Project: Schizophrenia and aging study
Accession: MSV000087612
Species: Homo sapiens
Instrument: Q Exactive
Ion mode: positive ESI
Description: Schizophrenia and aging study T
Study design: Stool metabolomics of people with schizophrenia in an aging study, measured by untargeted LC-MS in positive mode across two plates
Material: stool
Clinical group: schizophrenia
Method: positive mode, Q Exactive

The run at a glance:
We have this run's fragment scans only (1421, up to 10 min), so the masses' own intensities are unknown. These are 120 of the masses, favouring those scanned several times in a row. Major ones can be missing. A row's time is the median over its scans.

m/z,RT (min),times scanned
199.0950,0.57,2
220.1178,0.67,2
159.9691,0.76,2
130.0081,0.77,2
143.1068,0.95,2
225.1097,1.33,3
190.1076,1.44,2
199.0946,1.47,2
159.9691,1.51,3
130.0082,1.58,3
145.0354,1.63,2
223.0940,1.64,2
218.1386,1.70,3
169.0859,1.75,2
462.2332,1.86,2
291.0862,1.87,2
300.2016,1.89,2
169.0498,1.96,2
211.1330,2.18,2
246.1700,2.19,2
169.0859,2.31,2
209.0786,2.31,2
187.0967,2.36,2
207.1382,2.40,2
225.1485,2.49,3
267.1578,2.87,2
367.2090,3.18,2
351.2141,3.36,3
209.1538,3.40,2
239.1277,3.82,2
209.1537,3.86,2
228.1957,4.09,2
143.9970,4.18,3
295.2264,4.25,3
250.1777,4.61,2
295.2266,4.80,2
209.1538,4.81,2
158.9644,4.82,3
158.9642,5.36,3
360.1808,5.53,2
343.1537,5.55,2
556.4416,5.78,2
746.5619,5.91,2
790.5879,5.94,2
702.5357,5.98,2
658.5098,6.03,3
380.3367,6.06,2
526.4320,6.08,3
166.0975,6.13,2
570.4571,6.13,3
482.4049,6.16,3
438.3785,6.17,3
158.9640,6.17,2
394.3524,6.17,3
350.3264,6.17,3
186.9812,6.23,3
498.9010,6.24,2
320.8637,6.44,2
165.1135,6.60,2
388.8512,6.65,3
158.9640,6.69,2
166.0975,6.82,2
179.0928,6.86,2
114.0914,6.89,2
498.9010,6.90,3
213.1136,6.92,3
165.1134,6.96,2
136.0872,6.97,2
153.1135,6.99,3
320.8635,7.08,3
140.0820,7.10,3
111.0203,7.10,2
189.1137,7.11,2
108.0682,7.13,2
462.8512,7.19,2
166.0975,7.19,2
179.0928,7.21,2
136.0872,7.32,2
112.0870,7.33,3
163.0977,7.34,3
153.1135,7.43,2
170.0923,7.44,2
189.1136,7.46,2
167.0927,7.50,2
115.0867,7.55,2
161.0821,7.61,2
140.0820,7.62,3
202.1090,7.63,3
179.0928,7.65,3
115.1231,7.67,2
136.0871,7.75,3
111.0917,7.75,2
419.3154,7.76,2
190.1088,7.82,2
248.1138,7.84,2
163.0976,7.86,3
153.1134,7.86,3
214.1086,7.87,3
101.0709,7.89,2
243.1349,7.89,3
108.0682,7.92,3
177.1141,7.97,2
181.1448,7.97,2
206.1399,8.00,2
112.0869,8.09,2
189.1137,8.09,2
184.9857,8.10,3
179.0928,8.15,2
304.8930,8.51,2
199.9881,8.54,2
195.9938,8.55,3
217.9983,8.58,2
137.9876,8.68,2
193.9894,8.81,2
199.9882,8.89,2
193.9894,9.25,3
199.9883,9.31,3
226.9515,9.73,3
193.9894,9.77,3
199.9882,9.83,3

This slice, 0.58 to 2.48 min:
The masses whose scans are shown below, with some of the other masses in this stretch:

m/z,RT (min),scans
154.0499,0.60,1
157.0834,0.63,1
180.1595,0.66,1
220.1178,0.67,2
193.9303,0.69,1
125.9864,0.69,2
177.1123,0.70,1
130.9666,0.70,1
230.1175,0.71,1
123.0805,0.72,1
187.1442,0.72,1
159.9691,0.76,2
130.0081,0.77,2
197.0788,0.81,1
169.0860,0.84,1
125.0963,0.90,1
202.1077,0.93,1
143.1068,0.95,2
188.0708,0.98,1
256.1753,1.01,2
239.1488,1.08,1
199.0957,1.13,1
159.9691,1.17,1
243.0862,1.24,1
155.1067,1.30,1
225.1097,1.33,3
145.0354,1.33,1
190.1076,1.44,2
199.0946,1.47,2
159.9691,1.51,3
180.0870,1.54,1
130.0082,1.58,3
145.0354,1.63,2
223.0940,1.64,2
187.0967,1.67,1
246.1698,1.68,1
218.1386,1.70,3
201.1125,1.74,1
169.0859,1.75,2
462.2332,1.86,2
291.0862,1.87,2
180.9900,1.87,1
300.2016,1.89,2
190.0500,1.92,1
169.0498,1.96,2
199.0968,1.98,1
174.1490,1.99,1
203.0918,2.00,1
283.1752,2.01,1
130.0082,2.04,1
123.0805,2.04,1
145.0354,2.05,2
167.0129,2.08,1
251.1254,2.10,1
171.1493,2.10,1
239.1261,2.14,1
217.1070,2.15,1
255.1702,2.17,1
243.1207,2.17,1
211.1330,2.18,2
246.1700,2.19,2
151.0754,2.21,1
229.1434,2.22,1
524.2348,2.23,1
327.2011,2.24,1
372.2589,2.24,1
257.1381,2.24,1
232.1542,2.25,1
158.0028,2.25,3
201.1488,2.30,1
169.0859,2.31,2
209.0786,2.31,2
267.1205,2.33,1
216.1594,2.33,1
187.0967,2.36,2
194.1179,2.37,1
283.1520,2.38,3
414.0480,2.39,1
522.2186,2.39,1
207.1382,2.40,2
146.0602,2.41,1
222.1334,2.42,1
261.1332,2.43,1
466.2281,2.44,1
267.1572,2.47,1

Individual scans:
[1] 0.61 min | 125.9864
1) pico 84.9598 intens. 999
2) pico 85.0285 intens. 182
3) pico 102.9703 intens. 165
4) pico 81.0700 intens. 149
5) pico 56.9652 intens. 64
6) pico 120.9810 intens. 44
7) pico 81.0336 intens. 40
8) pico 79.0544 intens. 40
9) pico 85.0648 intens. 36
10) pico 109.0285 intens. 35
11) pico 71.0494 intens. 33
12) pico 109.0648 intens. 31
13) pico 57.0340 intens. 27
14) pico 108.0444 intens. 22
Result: Reads as calcium adduct ion (CaC3H4NO2+). Estimated probability 0.65.

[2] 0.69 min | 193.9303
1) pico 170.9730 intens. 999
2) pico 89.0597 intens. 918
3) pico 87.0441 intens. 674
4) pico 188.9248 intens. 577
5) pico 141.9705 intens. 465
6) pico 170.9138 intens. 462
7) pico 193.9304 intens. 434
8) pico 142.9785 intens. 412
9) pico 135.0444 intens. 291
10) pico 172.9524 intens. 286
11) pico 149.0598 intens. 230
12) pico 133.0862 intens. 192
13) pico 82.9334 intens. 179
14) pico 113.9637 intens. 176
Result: Likely inorganic or metal-containing ion. Estimated probability 0.80.

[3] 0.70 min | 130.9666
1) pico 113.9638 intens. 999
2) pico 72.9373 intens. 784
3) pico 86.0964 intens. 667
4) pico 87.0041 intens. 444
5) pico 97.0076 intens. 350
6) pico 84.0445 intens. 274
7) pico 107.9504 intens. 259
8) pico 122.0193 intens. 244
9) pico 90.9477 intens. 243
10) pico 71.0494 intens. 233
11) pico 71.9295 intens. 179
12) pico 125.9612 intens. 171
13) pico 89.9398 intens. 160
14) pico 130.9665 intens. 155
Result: Reads as iron adduct ion (FeC2H5NO2+). Estimated probability 0.97.

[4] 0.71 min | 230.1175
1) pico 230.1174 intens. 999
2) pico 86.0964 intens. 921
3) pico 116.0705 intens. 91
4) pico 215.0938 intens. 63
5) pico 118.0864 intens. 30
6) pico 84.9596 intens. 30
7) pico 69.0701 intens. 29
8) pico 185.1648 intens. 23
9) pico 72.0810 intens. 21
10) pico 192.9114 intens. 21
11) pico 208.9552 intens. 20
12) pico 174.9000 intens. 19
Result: Ion formula C14H16NO2+; adduct and structure open.

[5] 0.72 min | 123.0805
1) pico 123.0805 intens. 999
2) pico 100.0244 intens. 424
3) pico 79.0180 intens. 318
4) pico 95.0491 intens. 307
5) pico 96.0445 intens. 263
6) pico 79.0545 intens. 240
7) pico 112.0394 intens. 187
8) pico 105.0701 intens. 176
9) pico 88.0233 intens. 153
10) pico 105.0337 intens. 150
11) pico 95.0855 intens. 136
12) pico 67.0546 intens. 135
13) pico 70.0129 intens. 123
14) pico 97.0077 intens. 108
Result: C8H11O+; most likely C8H10O as [M+H]+. No structure assigned.

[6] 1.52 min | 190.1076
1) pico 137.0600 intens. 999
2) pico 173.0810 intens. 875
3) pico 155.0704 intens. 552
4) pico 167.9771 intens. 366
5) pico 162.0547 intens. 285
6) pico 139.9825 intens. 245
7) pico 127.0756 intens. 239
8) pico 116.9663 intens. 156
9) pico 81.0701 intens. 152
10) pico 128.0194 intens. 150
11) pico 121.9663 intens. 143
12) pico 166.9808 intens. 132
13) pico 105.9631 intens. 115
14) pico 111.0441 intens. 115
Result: C8H16NO4+; most likely C8H12O4 as [M+NH4]+. No structure assigned. Estimated probability 0.93.
Annotated peaks:
  81.0701 C6H9+
  111.0441 C6H7O2+
  127.0756 C7H11O2+ (CH5NO2 lost)
  137.0600 C8H9O2+ (2 H2O + NH3 lost)
  155.0704 C8H11O3+ (H2O + NH3 lost)
  173.0810 C8H13O4+ (NH3 lost)

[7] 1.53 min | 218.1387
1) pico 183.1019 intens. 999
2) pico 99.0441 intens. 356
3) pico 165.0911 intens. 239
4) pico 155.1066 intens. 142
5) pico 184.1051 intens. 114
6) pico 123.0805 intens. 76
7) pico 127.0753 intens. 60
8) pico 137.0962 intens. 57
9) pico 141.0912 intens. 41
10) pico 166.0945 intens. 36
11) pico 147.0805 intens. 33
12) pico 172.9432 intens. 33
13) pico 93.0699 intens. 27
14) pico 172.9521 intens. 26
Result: C10H20NO4+; most likely C10H16O4 as [M+NH4]+. No structure assigned. Estimated probability 0.99.
Structure candidates for C10H16O4 [M+NH4]+, most likely first:
  0.18 6,9-dioxo-decanoic acid, CC(=O)CCC(=O)CCCCC(=O)O
  0.82 something else
Annotated peaks:
  99.0441 C5H7O2+
  123.0805 C8H11O+
  127.0753 C7H11O2+ (C3H9NO2 lost)
  137.0962 C9H13O+
  141.0912 C8H13O2+ (C2H7NO2 lost)
  155.1066 C9H15O2+ (CH5NO2 lost)
  165.0911 C10H13O2+ (2 H2O + NH3 lost)
  183.1019 C10H15O3+ (H2O + NH3 lost)

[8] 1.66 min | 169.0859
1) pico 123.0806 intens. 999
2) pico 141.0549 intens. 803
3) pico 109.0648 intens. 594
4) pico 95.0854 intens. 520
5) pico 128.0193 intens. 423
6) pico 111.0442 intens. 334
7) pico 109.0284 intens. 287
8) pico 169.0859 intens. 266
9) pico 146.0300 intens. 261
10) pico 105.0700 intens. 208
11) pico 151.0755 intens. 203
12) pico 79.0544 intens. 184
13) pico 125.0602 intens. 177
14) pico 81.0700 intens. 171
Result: Ion formula C9H13O3+; adduct and structure open. Estimated probability 1.00.
Annotated peaks:
  79.0544 C6H7+ (C3H6O3 lost)
  81.0700 C6H9+ (C3H4O3 lost)
  95.0854 C7H11+ (C2H2O3 lost)
  105.0700 C8H9+ (CH2O2 + H2O lost)
  109.0284 C6H5O2+ (C3H8O lost)
  109.0648 C7H9O+ (C2H4O2 lost)
  111.0442 C6H7O2+ (C3H6O lost)
  123.0806 C8H11O+ (CH2O2 lost)
  125.0602 C7H9O2+ (C2H4O lost)
  141.0549 C7H9O3+ (C2H4 lost)
  151.0755 C9H11O2+ (H2O lost)
  169.0859 precursor

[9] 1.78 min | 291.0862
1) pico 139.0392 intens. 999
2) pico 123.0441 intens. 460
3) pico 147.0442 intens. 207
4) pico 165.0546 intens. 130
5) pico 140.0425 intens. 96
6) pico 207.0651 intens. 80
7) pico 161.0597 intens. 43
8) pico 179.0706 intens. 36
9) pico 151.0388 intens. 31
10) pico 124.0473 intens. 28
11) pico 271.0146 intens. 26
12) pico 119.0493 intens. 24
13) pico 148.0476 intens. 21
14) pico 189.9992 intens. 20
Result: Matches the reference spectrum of epicatechin. Formula C15H14O6, ion [M+H]+, structure Oc1cc(O)c2c(c1)OC(c1ccc(O)c(O)c1)C(O)C2. Alternative with the same formula: 3`,4,4`,5,7-Pentahydroxyflavan (Oc1cc(O)c2c(c1)OC(c1ccc(O)c(O)c1)CC2O). (Flavonoids).
Annotated peaks:
  119.0493 C8H7O+
  123.0441 C7H7O2+
  139.0392 C7H7O3+
  147.0442 C9H7O2+
  151.0388 C8H7O3+
  161.0597 C10H9O2+
  165.0546 C9H9O3+
  179.0706 C10H11O3+
  207.0651 C11H11O4+ (C4H4O2 lost)

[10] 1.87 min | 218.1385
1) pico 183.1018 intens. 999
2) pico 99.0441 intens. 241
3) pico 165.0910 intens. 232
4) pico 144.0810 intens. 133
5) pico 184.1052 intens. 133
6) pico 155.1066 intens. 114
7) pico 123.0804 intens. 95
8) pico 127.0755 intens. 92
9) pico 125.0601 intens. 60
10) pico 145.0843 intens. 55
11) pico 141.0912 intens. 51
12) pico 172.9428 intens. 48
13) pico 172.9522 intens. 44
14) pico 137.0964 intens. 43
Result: C10H20NO4+; most likely C10H16O4 as [M+NH4]+. No structure assigned. Estimated probability 0.97.
Structure candidates for C10H16O4 [M+NH4]+, most likely first:
  0.17 6,9-dioxo-decanoic acid, CC(=O)CCC(=O)CCCCC(=O)O
  0.83 something else
Annotated peaks:
  99.0441 C5H7O2+
  123.0804 C8H11O+
  125.0601 C7H9O2+
  127.0755 C7H11O2+ (C3H9NO2 lost)
  137.0964 C9H13O+
  141.0912 C8H13O2+ (C2H7NO2 lost)
  155.1066 C9H15O2+ (CH5NO2 lost)
  165.0910 C10H13O2+ (2 H2O + NH3 lost)
  183.1018 C10H15O3+ (H2O + NH3 lost)

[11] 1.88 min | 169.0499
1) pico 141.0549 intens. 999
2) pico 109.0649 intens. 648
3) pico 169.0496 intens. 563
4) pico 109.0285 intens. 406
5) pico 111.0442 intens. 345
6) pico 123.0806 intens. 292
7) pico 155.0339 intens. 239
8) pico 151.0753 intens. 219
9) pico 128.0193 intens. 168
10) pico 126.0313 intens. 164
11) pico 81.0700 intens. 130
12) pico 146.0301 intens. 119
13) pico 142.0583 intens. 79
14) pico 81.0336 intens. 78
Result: C8H9O4+; most likely C8H8O4 as [M+H]+. No structure assigned. Estimated probability 0.96.
Structure candidates for C8H8O4 [M+H]+, most likely first:
  0.25 2,6-Dimethoxyquinone, COC1=CC(=O)C=C(OC)C1=O
  0.19 2,5-Dimethoxy-1,4-benzoquinone, COC1=CC(=O)C(OC)=CC1=O
  0.07 2,3-Dimethoxy-1,4-benzoquinone, COC1=C(OC)C(=O)C=CC1=O
  0.04 4,5-dimethoxycyclohexa-3,5-diene-1,2-dione, COC1=CC(=O)C(=O)C=C1OC
  0.03 3,5-dimethoxycyclohexa-3,5-diene-1,2-dione, COC1=CC(=O)C(=O)C(OC)=C1
  0.42 something else
Annotated peaks:
  81.0336 C5H5O+ (C3H4O3 lost)
  81.0700 C6H9+ (C2O4 lost)
  109.0285 C6H5O2+ (C2H4O2 lost)
  111.0442 C6H7O2+ (C2H2O2 lost)
  126.0313 C6H6O3+•
  141.0549 C7H9O3+ (CO lost)
  155.0339 C7H7O4+ (CH2 lost)
  169.0496 precursor

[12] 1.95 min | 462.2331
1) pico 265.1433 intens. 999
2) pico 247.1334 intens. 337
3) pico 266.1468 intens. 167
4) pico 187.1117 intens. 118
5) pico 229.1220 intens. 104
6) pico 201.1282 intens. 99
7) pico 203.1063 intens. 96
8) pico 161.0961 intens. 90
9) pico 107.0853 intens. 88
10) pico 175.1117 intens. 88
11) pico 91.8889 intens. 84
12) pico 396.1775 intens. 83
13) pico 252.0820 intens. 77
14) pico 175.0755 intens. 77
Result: C21H36NO10+; most likely C21H32O10 as [M+NH4]+. No structure assigned. Estimated probability 0.94. Likely class: Prenol lipids.
Structure candidates for C21H32O10 [M+NH4]+, most likely first:
  0.43 dihydrophaseic acid 4-O-glucoside, CC(C=CC1(O)C2(C)COC1(C)CC(OC1OC(CO)C(O)C(O)C1O)C2)=CC(=O)O
  0.11 CC1C2(OC3OC(CO)C(O)C(O)C3O)CC34CC(=O)OC3(CC(O)C4C)C1(C)CO2
  0.46 something else
Annotated peaks:
  107.0853 C8H11+
  161.0961 C11H13O+
  175.0755 C11H11O2+
  175.1117 C12H15O+
  187.1117 C13H15O+
  201.1282 C14H17O+
  203.1063 C13H15O2+
  229.1220 C15H17O2+
  247.1334 C15H19O3+
  265.1433 C15H21O4+

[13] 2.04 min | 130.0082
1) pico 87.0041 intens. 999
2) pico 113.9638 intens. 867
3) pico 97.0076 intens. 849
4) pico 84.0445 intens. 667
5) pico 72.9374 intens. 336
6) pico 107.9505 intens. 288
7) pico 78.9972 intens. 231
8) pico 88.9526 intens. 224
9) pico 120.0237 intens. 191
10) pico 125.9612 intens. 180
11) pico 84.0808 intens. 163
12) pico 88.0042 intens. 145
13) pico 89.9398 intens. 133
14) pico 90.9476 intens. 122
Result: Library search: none. No formula scored well.

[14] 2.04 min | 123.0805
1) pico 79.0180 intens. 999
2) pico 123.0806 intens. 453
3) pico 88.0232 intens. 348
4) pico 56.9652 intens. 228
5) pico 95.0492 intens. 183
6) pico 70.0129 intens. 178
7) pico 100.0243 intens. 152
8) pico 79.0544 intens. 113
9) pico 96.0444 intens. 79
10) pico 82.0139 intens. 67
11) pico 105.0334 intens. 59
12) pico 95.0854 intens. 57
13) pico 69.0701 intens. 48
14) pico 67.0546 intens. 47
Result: C8H11O+; most likely C8H10O as [M+H]+. No structure assigned. Estimated probability 0.96.
Annotated peaks:
  67.0546 C5H7+ (C3H4O lost)
  69.0701 C5H9+ (C3H2O lost)
  79.0180 C5H3O+ (C3H8 lost)
  79.0544 C6H7+ (C2H4O lost)
  95.0492 C6H7O+ (C2H4 lost)
  95.0854 C7H11+ (CO lost)
  123.0806 precursor

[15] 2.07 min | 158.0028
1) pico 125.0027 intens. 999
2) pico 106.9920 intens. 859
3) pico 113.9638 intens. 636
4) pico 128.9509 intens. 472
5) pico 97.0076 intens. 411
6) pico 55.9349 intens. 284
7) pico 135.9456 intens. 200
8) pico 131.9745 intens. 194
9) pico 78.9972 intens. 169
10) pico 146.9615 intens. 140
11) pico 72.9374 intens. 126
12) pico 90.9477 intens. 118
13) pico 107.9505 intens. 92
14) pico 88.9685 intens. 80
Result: Reads as iron adduct ion (FeC5H10O2+). A better scan would help confirm this. Estimated probability 0.95.

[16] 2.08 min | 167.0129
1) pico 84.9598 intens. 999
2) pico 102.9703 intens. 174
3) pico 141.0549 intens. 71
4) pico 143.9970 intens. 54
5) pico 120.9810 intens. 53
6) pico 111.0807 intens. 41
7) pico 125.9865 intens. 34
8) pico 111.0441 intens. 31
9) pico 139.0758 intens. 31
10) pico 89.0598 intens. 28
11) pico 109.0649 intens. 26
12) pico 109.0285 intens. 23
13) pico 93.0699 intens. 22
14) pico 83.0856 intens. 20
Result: Likely inorganic or metal-containing ion. Estimated probability 0.80.

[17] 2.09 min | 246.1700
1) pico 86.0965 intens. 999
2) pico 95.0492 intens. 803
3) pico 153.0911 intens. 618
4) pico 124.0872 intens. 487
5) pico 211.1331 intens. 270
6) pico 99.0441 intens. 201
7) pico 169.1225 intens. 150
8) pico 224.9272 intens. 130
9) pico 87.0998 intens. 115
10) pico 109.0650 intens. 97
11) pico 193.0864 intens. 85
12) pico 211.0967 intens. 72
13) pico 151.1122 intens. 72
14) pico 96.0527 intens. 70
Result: Ion formula C12H24NO4+; adduct and structure open. Estimated probability 1.00.
Annotated peaks:
  95.0492 C6H7O+
  99.0441 C5H7O2+
  109.0650 C7H9O+
  151.1122 C10H15O+
  153.0911 C9H13O2+
  169.1225 C10H17O2+ (C2H7NO2 lost)
  211.1331 C12H19O3+ (H2O + NH3 lost)

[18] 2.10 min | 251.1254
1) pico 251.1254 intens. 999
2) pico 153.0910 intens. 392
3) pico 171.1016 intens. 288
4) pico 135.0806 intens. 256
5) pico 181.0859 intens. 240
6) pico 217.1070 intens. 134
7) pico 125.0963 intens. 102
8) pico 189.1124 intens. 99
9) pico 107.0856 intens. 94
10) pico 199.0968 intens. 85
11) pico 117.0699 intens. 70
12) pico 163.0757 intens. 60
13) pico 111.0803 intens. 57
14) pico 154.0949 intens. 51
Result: C12H20NaO4+; most likely C12H20O4 as [M+Na]+. No structure assigned. This ion alone may not settle the call. Estimated probability 0.90.
Annotated peaks:
  107.0856 C8H11+
  111.0803 C7H11O+
  117.0699 C9H9+
  125.0963 C8H13O+
  135.0806 C9H11O+
  153.0910 C9H13O2+ (C3H7NaO2 lost)
  163.0757 C10H11O2+
  171.1016 C9H15O3+ (C3H5NaO lost)
  181.0859 C10H13O3+
  189.1124 C9H17O4+ (C3H3Na lost)
  199.0968 C10H15O4+ (C2H5Na lost)
  251.1254 precursor

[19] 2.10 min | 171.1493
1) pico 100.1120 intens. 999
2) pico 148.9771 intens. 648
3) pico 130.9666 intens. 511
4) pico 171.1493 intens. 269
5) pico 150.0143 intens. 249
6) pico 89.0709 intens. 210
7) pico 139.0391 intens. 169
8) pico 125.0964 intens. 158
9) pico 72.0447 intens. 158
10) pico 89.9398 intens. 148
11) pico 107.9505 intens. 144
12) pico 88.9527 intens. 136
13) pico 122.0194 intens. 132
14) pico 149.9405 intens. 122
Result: C9H19N2O+; most likely C9H18N2O as [M+H]+. No structure assigned. Some main peaks are unassigned, so the spectrum may be mixed.

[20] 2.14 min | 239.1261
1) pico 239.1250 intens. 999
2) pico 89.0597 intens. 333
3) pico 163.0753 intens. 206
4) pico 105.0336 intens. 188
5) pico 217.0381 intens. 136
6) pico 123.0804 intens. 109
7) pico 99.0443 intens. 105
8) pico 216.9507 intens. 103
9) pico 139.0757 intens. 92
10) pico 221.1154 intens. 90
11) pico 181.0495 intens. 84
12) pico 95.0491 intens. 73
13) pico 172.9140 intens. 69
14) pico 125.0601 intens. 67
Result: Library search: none. No formula scored well. Mass differences fit H2O to 221.1154. Small ions: 139.0757 C8H11O2+, 123.0804 C8H11O+, 99.0443 C5H7O2+, 95.0491 C6H7O+, 89.0597 C4H9O2+. Possible markers: 89.0597 (polyethylene glycol unit).

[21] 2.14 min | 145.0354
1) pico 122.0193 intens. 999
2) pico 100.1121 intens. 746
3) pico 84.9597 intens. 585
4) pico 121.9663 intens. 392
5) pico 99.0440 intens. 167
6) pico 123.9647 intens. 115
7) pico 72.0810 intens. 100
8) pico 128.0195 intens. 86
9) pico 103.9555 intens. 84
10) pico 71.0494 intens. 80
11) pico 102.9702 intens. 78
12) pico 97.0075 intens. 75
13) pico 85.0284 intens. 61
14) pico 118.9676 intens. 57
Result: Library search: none. No formula scored well. Small ions: 99.0440 C5H7O2+, 85.0284 C4H5O2+, 71.0494 C4H7O+.

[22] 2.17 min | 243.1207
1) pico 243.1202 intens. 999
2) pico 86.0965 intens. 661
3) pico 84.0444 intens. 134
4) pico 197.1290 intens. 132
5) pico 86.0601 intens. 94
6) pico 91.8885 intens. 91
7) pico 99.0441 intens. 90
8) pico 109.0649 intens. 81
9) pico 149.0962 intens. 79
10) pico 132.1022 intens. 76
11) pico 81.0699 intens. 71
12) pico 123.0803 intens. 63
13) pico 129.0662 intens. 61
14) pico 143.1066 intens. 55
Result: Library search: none. No formula scored well. Small ions: 143.1066 C8H15O2+, 132.1022 C6H14NO2+, 123.0803 C8H11O+, 86.0965 C5H12N+, 86.0601 C4H8NO+, 84.0444 C4H6NO+, 81.0699 C6H9+. Possible markers: 86.0965 (leucine or isoleucine immonium), 84.0444 (glutamate or glutamine fragment).

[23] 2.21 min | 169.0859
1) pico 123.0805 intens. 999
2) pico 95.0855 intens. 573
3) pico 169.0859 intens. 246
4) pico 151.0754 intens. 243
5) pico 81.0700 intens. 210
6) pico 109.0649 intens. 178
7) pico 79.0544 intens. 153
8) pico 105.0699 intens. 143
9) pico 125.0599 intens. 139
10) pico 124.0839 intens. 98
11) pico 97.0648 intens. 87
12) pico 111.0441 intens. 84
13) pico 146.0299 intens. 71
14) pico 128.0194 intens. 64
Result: Ion formula C9H13O3+; adduct and structure open. Estimated probability 1.00.
Annotated peaks:
  79.0544 C6H7+ (C3H6O3 lost)
  81.0700 C6H9+ (C3H4O3 lost)
  95.0855 C7H11+ (C2H2O3 lost)
  97.0648 C6H9O+ (C3H4O2 lost)
  105.0699 C8H9+ (CH2O2 + H2O lost)
  109.0649 C7H9O+ (C2H4O2 lost)
  111.0441 C6H7O2+ (C3H6O lost)
  123.0805 C8H11O+ (CH2O2 lost)
  125.0599 C7H9O2+ (C2H4O lost)
  151.0754 C9H11O2+ (H2O lost)
  169.0859 precursor

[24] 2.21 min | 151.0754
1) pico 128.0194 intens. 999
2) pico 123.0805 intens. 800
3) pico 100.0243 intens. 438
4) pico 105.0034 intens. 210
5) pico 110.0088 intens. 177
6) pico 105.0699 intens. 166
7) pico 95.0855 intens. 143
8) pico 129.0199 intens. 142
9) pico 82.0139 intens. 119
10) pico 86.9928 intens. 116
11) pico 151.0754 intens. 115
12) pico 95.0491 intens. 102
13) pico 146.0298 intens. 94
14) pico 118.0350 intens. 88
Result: Ion formula C9H11O2+; adduct and structure open. Some main peaks are unassigned, so the spectrum may be mixed.

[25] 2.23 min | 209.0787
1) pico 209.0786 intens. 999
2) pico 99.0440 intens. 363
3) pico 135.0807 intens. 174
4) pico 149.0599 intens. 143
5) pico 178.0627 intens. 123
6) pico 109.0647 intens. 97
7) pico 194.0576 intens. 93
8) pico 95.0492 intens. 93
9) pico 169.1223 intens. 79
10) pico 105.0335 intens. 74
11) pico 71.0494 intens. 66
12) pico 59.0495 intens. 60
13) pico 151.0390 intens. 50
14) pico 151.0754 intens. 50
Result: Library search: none. No formula scored well. Small ions: 109.0647 C7H9O+, 99.0440 C5H7O2+, 95.0492 C6H7O+, 71.0494 C4H7O+, 59.0495 C3H7O+.

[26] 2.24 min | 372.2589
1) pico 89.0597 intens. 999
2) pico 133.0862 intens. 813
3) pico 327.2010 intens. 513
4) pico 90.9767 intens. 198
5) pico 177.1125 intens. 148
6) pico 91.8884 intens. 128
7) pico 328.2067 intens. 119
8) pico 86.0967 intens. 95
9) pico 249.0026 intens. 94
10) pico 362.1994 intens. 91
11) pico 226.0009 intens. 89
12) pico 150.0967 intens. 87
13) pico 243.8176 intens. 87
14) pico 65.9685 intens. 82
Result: Tentative composition C16H38NO8+. Estimated probability 0.70. Likely class: Organooxygen compounds. A better scan would help confirm this.
Structure candidates for C16H34O8 [M+NH4]+, most likely first:
  0.30 CCOCCOCCOCCOCCOCCOCCOCCO
  0.70 something else
Annotated peaks:
  89.0597 C4H9O2+
  133.0862 C6H13O3+
  177.1125 C8H17O4+
  327.2010 C14H31O8+ (C2H7N lost)

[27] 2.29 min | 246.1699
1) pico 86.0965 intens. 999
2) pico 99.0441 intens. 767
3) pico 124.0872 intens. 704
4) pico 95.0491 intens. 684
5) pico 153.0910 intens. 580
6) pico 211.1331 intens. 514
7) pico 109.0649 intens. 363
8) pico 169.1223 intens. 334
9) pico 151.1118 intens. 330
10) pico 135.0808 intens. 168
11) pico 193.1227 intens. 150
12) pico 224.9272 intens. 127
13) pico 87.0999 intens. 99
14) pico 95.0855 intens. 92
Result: Ion formula C12H24NO4+; adduct and structure open. Estimated probability 1.00.
Annotated peaks:
  95.0491 C6H7O+
  95.0855 C7H11+
  99.0441 C5H7O2+
  109.0649 C7H9O+
  135.0808 C9H11O+
  151.1118 C10H15O+
  153.0910 C9H13O2+
  169.1223 C10H17O2+ (C2H7NO2 lost)
  193.1227 C12H17O2+ (2 H2O + NH3 lost)
  211.1331 C12H19O3+ (H2O + NH3 lost)

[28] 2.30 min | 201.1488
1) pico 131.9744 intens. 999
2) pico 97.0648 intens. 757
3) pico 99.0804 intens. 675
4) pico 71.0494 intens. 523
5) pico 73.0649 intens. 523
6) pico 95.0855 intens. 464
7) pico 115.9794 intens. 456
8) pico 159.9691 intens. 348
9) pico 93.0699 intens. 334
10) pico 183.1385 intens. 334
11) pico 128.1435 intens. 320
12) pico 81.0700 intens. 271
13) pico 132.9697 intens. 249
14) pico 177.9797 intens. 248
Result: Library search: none. No formula scored well. Mass differences fit H2O to 183.1385. Small ions: 128.1435 C8H18N+, 99.0804 C6H11O+, 97.0648 C6H9O+, 95.0855 C7H11+, 81.0700 C6H9+, 73.0649 C4H9O+, 71.0494 C4H7O+.

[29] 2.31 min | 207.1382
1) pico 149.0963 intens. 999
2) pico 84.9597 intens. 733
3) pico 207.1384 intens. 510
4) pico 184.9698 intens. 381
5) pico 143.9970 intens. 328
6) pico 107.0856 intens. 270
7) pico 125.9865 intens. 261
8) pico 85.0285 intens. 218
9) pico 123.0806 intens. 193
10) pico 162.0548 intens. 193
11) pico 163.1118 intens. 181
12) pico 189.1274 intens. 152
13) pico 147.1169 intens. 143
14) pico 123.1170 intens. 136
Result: Ion formula C13H19O2+; adduct and structure open. Estimated probability 0.92.
Annotated peaks:
  85.0285 C4H5O2+
  107.0856 C8H11+
  123.0806 C8H11O+ (C5H8O lost)
  123.1170 C9H15+ (C4H4O2 lost)
  147.1169 C11H15+ (C2H4O2 lost)
  149.0963 C10H13O+ (C3H6O lost)
  163.1118 C11H15O+ (C2H4O lost)
  189.1274 C13H17O+ (H2O lost)
  207.1384 precursor

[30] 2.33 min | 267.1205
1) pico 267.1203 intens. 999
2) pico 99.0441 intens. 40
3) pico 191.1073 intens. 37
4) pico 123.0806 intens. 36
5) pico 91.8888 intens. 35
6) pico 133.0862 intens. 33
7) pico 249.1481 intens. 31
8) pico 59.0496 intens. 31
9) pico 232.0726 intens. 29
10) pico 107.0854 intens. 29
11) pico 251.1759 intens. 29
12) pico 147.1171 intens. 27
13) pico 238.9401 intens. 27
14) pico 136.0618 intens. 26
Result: C12H20NaO5+; most likely C12H20O5 as [M+Na]+. No structure assigned. A better scan would help confirm this. Estimated probability 0.80.
Annotated peaks:
  59.0496 C3H7O+
  99.0441 C5H7O2+
  107.0854 C8H11+
  123.0806 C8H11O+
  133.0862 C6H13O3+
  147.1171 C11H15+
  191.1073 C12H15O2+
  267.1203 precursor

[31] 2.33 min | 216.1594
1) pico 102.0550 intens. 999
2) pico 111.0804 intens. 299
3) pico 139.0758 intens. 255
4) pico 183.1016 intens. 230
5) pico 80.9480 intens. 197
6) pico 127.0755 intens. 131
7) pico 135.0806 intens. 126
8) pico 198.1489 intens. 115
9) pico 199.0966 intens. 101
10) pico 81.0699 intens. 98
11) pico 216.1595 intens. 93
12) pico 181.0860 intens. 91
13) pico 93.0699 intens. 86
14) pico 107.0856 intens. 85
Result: C11H22NO3+; most likely C11H21NO3 as [M+H]+. No structure assigned. Estimated probability 0.73.
Annotated peaks:
  81.0699 C6H9+
  93.0699 C7H9+
  102.0550 C4H8NO2+
  107.0856 C8H11+
  111.0804 C7H11O+
  127.0755 C7H11O2+ (C4H11NO lost)
  135.0806 C9H11O+
  139.0758 C8H11O2+
  198.1489 C11H20NO2+ (H2O lost)
  216.1595 precursor

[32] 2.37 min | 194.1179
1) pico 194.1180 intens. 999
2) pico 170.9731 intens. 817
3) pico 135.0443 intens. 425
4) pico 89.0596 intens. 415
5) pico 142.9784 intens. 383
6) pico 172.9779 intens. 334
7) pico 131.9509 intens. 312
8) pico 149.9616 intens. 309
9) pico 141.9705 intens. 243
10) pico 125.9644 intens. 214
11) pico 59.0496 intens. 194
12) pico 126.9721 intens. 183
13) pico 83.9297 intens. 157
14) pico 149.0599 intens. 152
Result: Tentative composition C11H16NO2+. A better scan would help confirm this. Some main peaks are unassigned, so the spectrum may be mixed.

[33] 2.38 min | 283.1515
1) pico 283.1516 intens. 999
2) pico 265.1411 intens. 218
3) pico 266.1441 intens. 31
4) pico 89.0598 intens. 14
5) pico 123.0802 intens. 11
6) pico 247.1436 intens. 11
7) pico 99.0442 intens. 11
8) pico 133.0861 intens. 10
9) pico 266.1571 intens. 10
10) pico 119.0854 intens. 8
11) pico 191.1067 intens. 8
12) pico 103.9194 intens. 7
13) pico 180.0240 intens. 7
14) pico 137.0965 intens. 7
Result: C13H24NaO5+; most likely C13H24O5 as [M+Na]+. No structure assigned. Estimated probability 0.76.
Annotated peaks:
  89.0598 C4H9O2+
  99.0442 C5H7O2+
  123.0802 C8H11O+
  133.0861 C6H13O3+
  265.1411 C13H22NaO4+ (H2O lost)
  283.1516 precursor

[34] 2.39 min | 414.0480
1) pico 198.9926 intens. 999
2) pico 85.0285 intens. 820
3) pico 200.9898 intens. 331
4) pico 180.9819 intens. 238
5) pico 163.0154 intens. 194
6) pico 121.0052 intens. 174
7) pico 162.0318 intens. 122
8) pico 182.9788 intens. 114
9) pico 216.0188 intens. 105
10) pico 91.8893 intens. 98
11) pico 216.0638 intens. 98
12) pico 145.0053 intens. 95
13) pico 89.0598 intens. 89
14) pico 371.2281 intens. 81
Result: [M+NH4]+ of C12H19Cl3O8; probably Sucralose, OCC1OC(OC2(CCl)OC(CCl)C(O)C2O)C(O)C(O)C1Cl or a near isomer. Estimated probability 0.86. Likely class: Organooxygen compounds.
Structure candidates for C12H19Cl3O8 [M+NH4]+, most likely first:
  0.45 Sucralose, OCC1OC(OC2(CCl)OC(CCl)C(O)C2O)C(O)C(O)C1Cl
  0.08 OCC1OC(CCl)(OC2OC(CCl)C(Cl)C(O)C2O)C(O)C1O
  0.06 OC1C(CCl)OC(OC2(CCl)OC(CCl)C(O)C2O)C(O)C1O
  0.05 OCC1(OC2OC(CCl)C(Cl)C(O)C2O)OC(CCl)C(O)C1O
  0.36 something else
Annotated peaks:
  85.0285 C4H5O2+
  89.0598 C4H9O2+
  121.0052 C4H6ClO2+
  145.0053 C6H6ClO2+
  162.0318 C6H9ClNO2+
  163.0154 C6H8ClO3+
  180.9819 C6H7Cl2O2+
  198.9926 C6H9Cl2O3+
  216.0188 C6H12Cl2NO3+
  216.0638 C6H15ClNO5+

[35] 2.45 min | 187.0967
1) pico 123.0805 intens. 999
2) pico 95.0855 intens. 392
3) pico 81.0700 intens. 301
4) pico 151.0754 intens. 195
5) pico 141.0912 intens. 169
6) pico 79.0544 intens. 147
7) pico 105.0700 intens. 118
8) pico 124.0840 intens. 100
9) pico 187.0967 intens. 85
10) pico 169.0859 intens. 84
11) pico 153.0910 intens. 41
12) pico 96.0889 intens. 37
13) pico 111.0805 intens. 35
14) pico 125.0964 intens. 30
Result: Ion formula C9H15O4+; adduct and structure open. Estimated probability 1.00.
Annotated peaks:
  79.0544 C6H7+
  81.0700 C6H9+
  95.0855 C7H11+ (C2H4O4 lost)
  105.0700 C8H9+
  123.0805 C8H11O+ (CH2O2 + H2O lost)
  141.0912 C8H13O2+ (CH2O2 lost)
  151.0754 C9H11O2+ (2 H2O lost)
  169.0859 C9H13O3+ (H2O lost)
  187.0967 precursor

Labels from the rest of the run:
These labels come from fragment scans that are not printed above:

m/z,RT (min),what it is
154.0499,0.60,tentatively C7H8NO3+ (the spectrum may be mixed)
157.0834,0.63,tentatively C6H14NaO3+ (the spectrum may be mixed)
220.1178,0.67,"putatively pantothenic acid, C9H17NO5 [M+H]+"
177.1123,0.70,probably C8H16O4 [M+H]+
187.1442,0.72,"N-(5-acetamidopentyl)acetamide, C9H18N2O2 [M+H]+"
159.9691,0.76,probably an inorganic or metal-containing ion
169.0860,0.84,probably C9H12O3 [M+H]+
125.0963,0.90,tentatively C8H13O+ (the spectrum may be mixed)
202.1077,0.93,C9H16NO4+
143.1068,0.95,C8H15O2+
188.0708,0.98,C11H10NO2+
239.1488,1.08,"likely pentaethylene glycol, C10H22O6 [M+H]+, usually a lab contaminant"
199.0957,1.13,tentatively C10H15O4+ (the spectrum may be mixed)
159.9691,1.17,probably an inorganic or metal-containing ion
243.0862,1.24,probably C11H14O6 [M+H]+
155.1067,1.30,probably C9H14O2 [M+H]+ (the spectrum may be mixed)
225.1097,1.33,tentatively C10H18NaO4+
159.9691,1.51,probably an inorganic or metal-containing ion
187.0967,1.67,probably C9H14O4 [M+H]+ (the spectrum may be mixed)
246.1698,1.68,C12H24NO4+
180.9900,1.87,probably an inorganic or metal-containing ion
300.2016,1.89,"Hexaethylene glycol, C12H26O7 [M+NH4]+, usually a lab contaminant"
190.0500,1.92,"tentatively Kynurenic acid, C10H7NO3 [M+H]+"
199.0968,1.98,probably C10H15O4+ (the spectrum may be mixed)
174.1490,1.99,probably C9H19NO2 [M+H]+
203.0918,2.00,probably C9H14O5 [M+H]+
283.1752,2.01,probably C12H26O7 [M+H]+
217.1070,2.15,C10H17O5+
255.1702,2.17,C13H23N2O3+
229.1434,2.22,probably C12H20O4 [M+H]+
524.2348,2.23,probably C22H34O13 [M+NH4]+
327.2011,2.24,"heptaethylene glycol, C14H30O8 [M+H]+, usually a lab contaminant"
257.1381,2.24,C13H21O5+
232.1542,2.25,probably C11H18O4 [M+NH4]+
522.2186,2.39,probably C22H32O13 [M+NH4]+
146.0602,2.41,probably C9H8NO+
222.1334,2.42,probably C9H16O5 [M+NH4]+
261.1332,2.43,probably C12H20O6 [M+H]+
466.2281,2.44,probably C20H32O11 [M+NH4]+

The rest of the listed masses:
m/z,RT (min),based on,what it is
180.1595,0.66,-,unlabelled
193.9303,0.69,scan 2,probably an inorganic or metal-containing ion
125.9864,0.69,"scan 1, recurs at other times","probably a calcium adduct ion (perhaps background, or a peak's tail)"
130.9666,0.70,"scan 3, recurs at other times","probably an iron adduct ion (perhaps background, or a peak's tail)"
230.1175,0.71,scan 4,probably C14H16NO2+
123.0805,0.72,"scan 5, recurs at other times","probably C8H10O [M+H]+ (perhaps background, or a peak's tail)"
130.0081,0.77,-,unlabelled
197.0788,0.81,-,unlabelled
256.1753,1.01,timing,"probably [M+NH4]+ of the molecule that gives 239.1488 (likely pentaethylene glycol), usually a lab contaminant"
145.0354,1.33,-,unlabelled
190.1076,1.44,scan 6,probably C8H12O4 [M+NH4]+
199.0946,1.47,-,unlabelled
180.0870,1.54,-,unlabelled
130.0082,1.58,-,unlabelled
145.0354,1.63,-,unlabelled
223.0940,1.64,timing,probably [M+Na]+ of the molecule that gives 218.1386 (C10H16O4)
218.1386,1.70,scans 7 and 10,probably C10H16O4 [M+NH4]+
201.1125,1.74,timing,probably [M+H]+ of the molecule that gives 218.1386 (C10H16O4)
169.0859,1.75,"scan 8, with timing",probably [M+H-H2O]+ of the molecule that gives 187.0967 (C9H14O4)
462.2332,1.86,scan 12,probably C21H32O10 [M+NH4]+
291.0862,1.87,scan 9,"putatively epicatechin or an isomer, C15H14O6 [M+H]+"
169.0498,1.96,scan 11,probably C8H8O4 [M+H]+
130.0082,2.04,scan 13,unlabelled
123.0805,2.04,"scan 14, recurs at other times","probably C8H10O [M+H]+ (perhaps background, or a peak's tail)"
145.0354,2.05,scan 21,unlabelled
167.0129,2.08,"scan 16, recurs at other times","probably an inorganic or metal-containing ion (perhaps background, or a peak's tail)"
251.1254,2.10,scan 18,probably C12H20O4 [M+Na]+
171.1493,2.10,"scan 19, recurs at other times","probably C9H18N2O [M+H]+ (the spectrum may be mixed) (perhaps background, or a peak's tail)"
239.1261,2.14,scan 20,unlabelled
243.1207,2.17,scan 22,unlabelled
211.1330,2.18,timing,probably [M+H-H2O]+ of the molecule that gives 229.1434 (C12H20O4)
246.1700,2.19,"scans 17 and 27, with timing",probably [M+NH4]+ of the molecule that gives 229.1434 (C12H20O4)
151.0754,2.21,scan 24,probably C9H11O2+ (the spectrum may be mixed)
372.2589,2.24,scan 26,tentatively C16H38NO8+
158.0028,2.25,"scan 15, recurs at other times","probably an iron adduct ion (perhaps background, or a peak's tail)"
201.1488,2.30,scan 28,unlabelled
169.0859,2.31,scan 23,C9H13O3+
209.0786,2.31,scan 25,unlabelled
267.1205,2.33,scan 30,probably C12H20O5 [M+Na]+
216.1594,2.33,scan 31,probably C11H21NO3 [M+H]+
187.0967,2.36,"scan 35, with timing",probably [M+H-H2O]+ of the molecule that gives 222.1334 (C9H16O5)
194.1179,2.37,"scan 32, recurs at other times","tentatively C11H16NO2+ (the spectrum may be mixed) (perhaps background, or a peak's tail)"
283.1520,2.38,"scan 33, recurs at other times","probably C13H24O5 [M+Na]+ (perhaps background, or a peak's tail)"
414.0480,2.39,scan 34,"likely Sucralose or an isomer, C12H19Cl3O8 [M+NH4]+"
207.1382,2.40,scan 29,C13H19O2+
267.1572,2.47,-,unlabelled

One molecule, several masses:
- At 1.08 min, 2 masses probably come from one molecule, likely pentaethylene glycol (C10H22O6), usually a lab contaminant: 239.1488 [M+H]+ and 256.1753 [M+NH4]+.
- At 1.67 min, 2 masses probably come from one molecule, C9H14O4: 187.0967 [M+H]+ and 169.0859 [M+H-H2O]+.
- At 1.70 min, 3 masses probably come from one molecule, C10H16O4: 218.1386 [M+NH4]+, 201.1125 [M+H]+ and 223.0940 [M+Na]+.
- At 2.22 min, 3 masses probably come from one molecule, C12H20O4: 229.1434 [M+H]+, 246.1700 [M+NH4]+ and 211.1330 [M+H-H2O]+.
- At 2.42 min, 2 masses probably come from one molecule, C9H16O5: 222.1334 [M+NH4]+ and 187.0967 [M+H-H2O]+.